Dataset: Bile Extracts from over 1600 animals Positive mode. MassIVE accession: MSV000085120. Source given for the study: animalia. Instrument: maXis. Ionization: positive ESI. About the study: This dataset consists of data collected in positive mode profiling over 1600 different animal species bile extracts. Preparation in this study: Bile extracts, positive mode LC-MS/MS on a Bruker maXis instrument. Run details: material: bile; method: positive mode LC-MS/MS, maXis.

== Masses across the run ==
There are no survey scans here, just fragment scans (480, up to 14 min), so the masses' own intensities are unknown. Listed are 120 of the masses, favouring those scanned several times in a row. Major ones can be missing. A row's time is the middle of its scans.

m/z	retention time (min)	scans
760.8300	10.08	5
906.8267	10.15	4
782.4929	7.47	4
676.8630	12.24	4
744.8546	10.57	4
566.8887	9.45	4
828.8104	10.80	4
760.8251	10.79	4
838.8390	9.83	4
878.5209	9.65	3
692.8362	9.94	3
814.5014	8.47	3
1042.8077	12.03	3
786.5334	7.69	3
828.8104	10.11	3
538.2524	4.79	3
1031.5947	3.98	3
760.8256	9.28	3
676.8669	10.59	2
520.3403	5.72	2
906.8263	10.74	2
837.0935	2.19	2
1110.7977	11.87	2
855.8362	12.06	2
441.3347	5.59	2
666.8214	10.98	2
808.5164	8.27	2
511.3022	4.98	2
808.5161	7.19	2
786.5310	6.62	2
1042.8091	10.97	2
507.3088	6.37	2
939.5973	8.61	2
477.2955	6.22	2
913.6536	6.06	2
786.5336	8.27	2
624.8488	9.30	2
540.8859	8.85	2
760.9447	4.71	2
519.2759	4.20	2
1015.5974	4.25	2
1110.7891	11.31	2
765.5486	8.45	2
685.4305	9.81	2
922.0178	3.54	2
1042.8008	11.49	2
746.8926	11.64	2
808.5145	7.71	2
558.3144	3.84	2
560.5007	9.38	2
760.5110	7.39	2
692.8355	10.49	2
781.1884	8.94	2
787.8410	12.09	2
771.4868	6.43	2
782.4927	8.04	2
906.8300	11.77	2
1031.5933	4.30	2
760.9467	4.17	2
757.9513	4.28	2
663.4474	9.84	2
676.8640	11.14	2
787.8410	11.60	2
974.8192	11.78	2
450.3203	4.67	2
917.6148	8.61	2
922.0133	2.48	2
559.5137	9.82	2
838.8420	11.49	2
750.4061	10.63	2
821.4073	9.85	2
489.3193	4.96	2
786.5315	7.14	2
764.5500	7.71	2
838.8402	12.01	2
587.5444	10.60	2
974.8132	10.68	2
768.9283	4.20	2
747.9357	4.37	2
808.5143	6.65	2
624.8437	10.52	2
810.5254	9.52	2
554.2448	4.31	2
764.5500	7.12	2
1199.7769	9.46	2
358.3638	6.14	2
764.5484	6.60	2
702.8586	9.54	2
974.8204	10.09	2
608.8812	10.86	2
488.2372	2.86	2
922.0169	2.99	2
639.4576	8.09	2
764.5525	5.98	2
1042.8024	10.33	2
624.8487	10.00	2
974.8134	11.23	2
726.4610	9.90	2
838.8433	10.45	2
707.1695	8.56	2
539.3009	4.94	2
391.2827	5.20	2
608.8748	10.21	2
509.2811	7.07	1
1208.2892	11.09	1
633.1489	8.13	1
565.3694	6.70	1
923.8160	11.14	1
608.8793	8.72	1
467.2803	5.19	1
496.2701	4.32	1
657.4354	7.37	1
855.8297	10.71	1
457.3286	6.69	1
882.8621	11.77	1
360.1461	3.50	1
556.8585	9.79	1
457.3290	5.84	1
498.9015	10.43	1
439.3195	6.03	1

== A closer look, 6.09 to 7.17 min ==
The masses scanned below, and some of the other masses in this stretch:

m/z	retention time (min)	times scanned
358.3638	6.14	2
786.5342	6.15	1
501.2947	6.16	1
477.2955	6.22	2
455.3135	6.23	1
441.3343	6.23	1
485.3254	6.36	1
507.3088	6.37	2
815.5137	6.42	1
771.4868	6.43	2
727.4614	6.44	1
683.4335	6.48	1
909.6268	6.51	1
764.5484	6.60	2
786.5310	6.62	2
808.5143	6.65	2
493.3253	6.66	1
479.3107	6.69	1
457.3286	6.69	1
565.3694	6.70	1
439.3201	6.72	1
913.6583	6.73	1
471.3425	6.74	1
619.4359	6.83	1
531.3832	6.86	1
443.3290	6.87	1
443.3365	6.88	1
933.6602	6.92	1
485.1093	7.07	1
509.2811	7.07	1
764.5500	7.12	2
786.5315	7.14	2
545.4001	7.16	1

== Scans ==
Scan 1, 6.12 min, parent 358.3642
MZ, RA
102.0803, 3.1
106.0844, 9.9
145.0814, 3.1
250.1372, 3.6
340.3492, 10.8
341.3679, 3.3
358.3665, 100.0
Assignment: Ion formula C22H48NO2+; adduct and structure open. This scan alone may not settle the call.

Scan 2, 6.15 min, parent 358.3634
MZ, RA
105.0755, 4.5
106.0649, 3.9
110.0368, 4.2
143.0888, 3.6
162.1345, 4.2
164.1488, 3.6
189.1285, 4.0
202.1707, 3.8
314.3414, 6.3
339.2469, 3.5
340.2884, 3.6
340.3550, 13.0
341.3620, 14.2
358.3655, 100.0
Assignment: Ion formula C22H48NO2+; adduct and structure open. This scan alone may not settle the call.

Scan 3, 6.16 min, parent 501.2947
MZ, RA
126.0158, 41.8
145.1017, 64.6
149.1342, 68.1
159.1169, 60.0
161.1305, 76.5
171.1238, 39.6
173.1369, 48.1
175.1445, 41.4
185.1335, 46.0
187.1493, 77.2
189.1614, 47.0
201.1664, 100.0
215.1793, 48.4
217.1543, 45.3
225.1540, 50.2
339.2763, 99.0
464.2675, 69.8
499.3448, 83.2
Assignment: Best ion formula, uncertain: C24H47NaO7P+. Another ion of the same compound would help confirm this.

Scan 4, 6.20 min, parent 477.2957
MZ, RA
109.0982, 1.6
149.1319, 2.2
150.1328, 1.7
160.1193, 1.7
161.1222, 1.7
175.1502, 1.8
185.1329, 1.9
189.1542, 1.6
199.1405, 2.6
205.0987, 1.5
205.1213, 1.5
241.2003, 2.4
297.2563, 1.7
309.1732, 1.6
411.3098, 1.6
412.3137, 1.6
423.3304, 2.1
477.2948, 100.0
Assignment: Ion formula C29H42NaO4+; adduct and structure open. Another ion of the same compound would help confirm this.

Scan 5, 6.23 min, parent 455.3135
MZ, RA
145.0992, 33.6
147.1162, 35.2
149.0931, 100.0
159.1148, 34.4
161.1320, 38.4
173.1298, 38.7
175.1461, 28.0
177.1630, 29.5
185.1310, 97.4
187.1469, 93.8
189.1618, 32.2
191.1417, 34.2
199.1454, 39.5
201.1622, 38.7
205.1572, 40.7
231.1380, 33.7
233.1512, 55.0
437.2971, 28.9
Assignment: Ion formula C29H43O4+; adduct and structure open.
Peak assignments: 147.1162 C11H15+; 161.1320 C12H17+; 177.1630 C13H21+; 185.1310 C14H17+; 187.1469 C14H19+; 189.1618 C14H21+; 191.1417 C13H19O+; 201.1622 C15H21+; 205.1572 C14H21O+; 231.1380 C15H19O2+; 233.1512 C15H21O2+

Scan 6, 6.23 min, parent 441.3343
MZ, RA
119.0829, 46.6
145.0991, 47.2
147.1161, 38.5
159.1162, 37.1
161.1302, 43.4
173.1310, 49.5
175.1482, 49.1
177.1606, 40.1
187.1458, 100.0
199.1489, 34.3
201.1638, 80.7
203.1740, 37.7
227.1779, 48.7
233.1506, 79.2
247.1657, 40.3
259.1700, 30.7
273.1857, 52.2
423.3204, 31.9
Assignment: Ion formula C29H45O3+; adduct and structure open. This scan alone may not settle the call.

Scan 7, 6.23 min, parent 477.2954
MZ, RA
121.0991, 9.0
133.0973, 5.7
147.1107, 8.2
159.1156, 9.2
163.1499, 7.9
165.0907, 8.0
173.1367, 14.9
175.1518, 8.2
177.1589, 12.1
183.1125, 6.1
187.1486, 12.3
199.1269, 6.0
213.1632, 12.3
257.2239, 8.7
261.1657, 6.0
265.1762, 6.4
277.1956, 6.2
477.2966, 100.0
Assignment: Ion formula C29H42NaO4+; adduct and structure open. Another ion of the same compound would help confirm this.

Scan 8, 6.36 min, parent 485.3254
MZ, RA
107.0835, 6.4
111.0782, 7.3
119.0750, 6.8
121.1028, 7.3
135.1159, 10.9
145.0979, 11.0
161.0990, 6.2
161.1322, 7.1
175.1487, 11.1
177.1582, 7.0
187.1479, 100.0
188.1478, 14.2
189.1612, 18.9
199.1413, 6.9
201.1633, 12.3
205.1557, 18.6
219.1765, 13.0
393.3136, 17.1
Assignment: Best ion formula, uncertain: C30H45O5+.
Peak assignments: 135.1159 C10H15+; 161.1322 C12H17+; 175.1487 C13H19+; 187.1479 C14H19+; 201.1633 C15H21+; 393.3136 C28H41O+ (loss of C2H4O4)

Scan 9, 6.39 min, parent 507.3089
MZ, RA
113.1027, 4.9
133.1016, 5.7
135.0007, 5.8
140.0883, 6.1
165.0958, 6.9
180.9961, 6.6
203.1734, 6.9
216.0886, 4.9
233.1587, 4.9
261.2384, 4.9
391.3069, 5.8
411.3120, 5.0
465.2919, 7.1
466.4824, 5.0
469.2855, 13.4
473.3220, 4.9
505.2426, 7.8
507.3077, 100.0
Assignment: Best ion formula, uncertain: C30H44NaO5+. Another ion of the same compound would help confirm this.

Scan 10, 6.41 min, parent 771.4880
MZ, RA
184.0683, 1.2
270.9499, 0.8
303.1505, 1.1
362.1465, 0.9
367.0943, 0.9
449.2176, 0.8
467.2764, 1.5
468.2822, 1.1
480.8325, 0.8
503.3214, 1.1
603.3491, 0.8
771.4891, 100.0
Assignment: Tentatively the lipid PS 34:5 (C40H68NO10P, [M+NH4]+). This scan alone may not settle the call.

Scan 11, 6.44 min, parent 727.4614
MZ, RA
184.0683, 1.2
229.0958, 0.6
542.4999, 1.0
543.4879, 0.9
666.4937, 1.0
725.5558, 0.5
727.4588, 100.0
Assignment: Best ion formula, uncertain: C37H68NaO12+. Another ion of the same compound would help confirm this.

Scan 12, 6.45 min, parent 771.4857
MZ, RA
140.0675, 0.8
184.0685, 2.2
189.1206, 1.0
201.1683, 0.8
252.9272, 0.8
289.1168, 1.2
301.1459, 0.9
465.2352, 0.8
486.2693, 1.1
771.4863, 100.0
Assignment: Tentatively the lipid PS 34:5 (C40H68NO10P, [M+NH4]+). This scan alone may not settle the call.

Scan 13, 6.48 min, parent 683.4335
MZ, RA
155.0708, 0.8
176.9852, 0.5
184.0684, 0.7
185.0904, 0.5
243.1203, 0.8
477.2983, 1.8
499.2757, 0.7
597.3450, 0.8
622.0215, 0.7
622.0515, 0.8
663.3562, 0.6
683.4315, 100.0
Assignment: Best ion formula, uncertain: C35H64NaO11+. Another ion of the same compound would help confirm this.

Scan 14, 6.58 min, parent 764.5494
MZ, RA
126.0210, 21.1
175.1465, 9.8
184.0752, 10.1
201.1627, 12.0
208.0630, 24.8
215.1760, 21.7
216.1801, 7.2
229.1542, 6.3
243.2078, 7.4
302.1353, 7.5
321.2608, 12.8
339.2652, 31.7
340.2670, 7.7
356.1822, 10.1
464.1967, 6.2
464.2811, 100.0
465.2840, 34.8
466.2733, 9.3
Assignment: [M+H]+ of C44H77NO7S; a weak lead is CCCCCCCCC=CCCCCCCCC(=O)OC1CCC2(C)C(CCC3C2CC(O)C2(C)C(C(C)CCC(=O)NCCS(=O)(=O)O)CCC32)C1 or something close to it.
Peak assignments: 126.0210 C2H8NO3S+; 175.1465 C13H19+; 184.0752 C12H10NO+; 201.1627 C15H21+; 208.0630 C7H14NO4S+; 339.2652 C24H35O+; 464.2811 C26H42NO4S+
Chance of each structure for C44H77NO7S [M+H]+: CCCCCCCCC=CCCCCCCCC(=O)OC1CCC2(C)C(CCC3C2CC(O)C2(C)C(C(C)CCC(=O)NCCS(=O)(=O)O)CCC32)C1: 40%; CCCCCCCCC=CCCCCCCCC(=O)OC1CC2C(CCC3CC(O)CCC32C)C2CCC(C(C)CCC(=O)NCCS(=O)(=O)O)C12C (in silico): 3%; none of these: 57%

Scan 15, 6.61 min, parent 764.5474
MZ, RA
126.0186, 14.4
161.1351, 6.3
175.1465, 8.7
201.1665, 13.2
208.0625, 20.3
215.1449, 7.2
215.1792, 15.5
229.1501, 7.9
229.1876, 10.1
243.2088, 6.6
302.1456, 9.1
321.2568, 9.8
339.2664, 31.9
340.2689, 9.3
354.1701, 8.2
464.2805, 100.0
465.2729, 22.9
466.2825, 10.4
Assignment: C44H78NO7S+; most likely C44H77NO7S as [M+H]+. No structure assigned.
Peak assignments: 126.0186 C5H4NO3+; 161.1351 C9H21S+; 175.1465 C13H19+; 201.1665 C12H25S+; 208.0625 C7H14NO4S+; 215.1449 C12H23OS+; 215.1792 C16H23+; 243.2088 C18H27+; 321.2568 C24H33+; 339.2664 C24H35O+; 464.2805 C26H42NO4S+
Chance of each structure for C44H77NO7S [M+H]+: CCCCCCCCC=CCCCCCCCC(=O)OC1CCC2(C)C(CCC3C2CC(O)C2(C)C(C(C)CCC(=O)NCCS(=O)(=O)O)CCC32)C1: 49%; none of these: 51%

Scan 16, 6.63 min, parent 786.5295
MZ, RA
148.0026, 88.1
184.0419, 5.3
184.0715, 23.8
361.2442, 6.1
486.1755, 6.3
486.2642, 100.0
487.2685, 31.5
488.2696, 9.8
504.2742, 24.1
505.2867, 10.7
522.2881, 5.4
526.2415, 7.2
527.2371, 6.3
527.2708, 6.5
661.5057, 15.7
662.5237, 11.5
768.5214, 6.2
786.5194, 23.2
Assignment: Elutes with scan 14, and the two masses fit one molecule, C44H77NO7S, as [M+H]+ there and [M+Na]+ here. That would make the ion C44H77NNaO7S+.
Peak assignments: 184.0419 C8H10NO2S+; 184.0715 C10H11NNaO+; 486.2642 C26H41NNaO4S+; 768.5214 C44H75NNaO6S+ (loss of H2O)

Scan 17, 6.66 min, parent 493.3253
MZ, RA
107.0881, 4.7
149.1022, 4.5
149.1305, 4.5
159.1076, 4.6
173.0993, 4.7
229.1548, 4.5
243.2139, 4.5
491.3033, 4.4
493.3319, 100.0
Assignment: Ion formula C30H46NaO4+; adduct and structure open. Another ion of the same compound would help confirm this.

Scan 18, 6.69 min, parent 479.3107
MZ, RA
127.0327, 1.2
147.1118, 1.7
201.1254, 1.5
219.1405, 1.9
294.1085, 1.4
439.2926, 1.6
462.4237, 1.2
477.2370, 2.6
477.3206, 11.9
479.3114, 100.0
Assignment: Ion formula C29H44NaO4+; adduct and structure open. Another ion of the same compound would help confirm this.

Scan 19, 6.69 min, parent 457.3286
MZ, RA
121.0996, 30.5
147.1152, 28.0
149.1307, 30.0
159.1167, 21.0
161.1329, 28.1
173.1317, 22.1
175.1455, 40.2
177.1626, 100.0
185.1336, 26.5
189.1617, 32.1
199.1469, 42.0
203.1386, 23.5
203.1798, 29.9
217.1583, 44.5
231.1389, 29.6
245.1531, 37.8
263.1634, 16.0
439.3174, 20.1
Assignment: C29H45O4+; most likely C29H44O4 as [M+H]+. No structure assigned.
Peak assignments: 121.0996 C9H13+; 147.1152 C11H15+; 149.1307 C11H17+; 159.1167 C12H15+; 161.1329 C12H17+; 173.1317 C13H17+; 177.1626 C13H21+; 185.1336 C14H17+; 189.1617 C14H21+; 199.1469 C15H19+; 203.1798 C15H23+; 217.1583 C15H21O+; 231.1389 C15H19O2+; 245.1531 C16H21O2+; 263.1634 C16H23O3+; 439.3174 C29H43O3+ (loss of H2O)

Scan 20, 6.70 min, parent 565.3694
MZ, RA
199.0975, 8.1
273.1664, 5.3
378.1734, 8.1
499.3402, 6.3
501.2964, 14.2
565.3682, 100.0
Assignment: Ion formula C30H54NaO8+; adduct and structure open. Another ion of the same compound would help confirm this.

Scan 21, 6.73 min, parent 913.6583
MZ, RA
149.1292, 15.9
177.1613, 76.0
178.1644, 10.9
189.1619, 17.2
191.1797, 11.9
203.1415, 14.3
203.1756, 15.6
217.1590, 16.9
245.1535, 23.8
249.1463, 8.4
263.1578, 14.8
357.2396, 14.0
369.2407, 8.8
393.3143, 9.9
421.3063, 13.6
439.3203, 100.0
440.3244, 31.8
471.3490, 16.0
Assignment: Best ion formula, uncertain: C58H89O8+.
Peak assignments: 189.1619 C14H21+; 191.1797 C14H23+; 203.1415 C14H19O+; 217.1590 C15H21O+; 245.1535 C16H21O2+; 249.1463 C15H21O3+; 357.2396 C23H33O3+; 369.2407 C24H33O3+; 393.3143 C28H41O+; 421.3063 C29H41O2+; 439.3203 C29H43O3+; 471.3490 C30H47O4+

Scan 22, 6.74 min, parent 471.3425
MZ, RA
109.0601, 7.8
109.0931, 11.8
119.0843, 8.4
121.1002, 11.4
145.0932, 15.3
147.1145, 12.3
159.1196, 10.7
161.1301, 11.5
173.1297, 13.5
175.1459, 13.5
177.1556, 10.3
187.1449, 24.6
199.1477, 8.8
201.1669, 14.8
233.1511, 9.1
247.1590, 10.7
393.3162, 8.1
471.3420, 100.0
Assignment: Ion formula C30H47O4+; adduct and structure open. This scan alone may not settle the call. Much of the strong signal is not assigned to this ion.

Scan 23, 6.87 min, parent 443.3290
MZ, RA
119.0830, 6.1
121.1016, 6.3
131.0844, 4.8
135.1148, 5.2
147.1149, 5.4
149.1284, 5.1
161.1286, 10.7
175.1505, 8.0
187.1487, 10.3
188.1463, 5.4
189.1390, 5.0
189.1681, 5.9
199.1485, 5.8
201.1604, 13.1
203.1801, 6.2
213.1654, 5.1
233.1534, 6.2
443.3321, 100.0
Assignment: Fragments with one fitting formula: 121.1016 C9H13+. Formula candidates: C24H47N2O3S+ 0.23.

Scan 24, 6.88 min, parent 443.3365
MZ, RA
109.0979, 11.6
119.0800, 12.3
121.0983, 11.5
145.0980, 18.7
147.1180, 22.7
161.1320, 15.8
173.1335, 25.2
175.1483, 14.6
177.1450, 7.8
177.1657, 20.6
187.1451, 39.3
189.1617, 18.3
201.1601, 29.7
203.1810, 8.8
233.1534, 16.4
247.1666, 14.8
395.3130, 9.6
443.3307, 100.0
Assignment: Fragments with one fitting formula: 119.0800 C4H11N2O2+.

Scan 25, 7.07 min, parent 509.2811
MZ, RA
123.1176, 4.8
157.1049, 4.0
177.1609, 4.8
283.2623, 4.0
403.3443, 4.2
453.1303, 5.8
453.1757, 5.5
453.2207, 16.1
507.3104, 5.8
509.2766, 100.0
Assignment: Best ion formula, uncertain: C29H43NaO4P+. Another ion of the same compound would help confirm this.

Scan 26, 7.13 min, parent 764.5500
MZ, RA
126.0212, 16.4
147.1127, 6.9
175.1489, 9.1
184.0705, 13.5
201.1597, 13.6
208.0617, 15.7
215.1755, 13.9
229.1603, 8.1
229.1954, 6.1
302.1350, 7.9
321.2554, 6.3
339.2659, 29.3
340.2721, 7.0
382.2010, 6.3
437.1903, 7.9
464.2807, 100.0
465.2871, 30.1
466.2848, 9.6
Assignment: C44H78NO7S+; most likely C44H77NO7S as [M+H]+. No structure assigned.
Peak assignments: 126.0212 C2H8NO3S+; 175.1489 C13H19+; 229.1954 C17H25+; 321.2554 C24H33+; 339.2659 C24H35O+; 464.2807 C26H42NO4S+
Chance of each structure for C44H77NO7S [M+H]+: CCCCCCCCC=CCCCCCCCC(=O)OC1CCC2(C)C(CCC3C2CC(O)C2(C)C(C(C)CCC(=O)NCCS(=O)(=O)O)CCC32)C1: 53%; CCCCCCCCC=CCCCCCCCC(=O)OC1CC2C(CCC3CC(O)CCC32C)C2CCC(C(C)CCC(=O)NCCS(=O)(=O)O)C12C (in silico): 3%; none of these: 44%

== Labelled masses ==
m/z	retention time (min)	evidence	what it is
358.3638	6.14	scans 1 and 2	probably C22H48NO2+
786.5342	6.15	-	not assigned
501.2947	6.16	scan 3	tentatively C24H47NaO7P+
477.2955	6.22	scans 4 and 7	probably C29H42NaO4+
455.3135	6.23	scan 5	C29H43O4+
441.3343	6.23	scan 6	probably C29H45O3+
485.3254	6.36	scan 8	tentatively C30H45O5+
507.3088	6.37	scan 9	tentatively C30H44NaO5+
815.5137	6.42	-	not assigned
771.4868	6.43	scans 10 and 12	tentatively PS 34:5, C40H68NO10P [M+NH4]+
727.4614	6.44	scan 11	tentatively C37H68NaO12+
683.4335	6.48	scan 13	tentatively C35H64NaO11+
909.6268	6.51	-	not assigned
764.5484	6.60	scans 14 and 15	tentatively CCCCCCCCC=CCCCCCCCC(=O)OC1CCC2(C)C(CCC3C2CC(O)C2(C)C(C(C)CCC(=O)NCCS(=O)(=O)O)CCC32)C1 or an isomer, C44H77NO7S [M+H]+
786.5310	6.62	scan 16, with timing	probably [M+Na]+ of the molecule that gives 764.5484 (C44H77NO7S)
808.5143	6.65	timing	probably [M+2Na-H]+ of the molecule that gives 764.5484 (C44H77NO7S)
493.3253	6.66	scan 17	probably C30H46NaO4+
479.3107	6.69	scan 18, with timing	probably [M+Na]+ of the molecule that gives 457.3286 (C29H44O4)
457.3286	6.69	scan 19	probably C29H44O4 [M+H]+
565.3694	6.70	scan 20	probably C30H54NaO8+
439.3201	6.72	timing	probably [M+H-H2O]+ of the molecule that gives 457.3286 (C29H44O4)
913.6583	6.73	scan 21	tentatively C58H89O8+
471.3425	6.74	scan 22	probably C30H47O4+ (the spectrum may be mixed)
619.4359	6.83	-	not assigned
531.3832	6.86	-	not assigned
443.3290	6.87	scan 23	not assigned
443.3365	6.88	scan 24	not assigned
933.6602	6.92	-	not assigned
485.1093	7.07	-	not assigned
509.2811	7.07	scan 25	tentatively C29H43NaO4P+
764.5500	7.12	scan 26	probably C44H77NO7S [M+H]+
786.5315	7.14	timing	probably [M+Na]+ of the molecule that gives 764.5500 (C44H77NO7S)
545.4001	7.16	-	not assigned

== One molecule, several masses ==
- At 6.60 min, 3 masses probably come from one molecule, tentatively CCCCCCCCC=CCCCCCCCC(=O)OC1CCC2(C)C(CCC3C2CC(O)C2(C)C(C(C)CCC(=O)NCCS(=O)(=O)O)CCC32)C1 or an isomer (C44H77NO7S): 764.5484 [M+H]+, 786.5310 [M+Na]+ and 808.5143 [M+2Na-H]+.
- At 6.69 min, 3 masses probably come from one molecule, C29H44O4: 457.3286 [M+H]+, 479.3107 [M+Na]+ and 439.3201 [M+H-H2O]+.
- At 7.12 min, 2 masses probably come from one molecule, C44H77NO7S: 764.5500 [M+H]+ and 786.5315 [M+Na]+.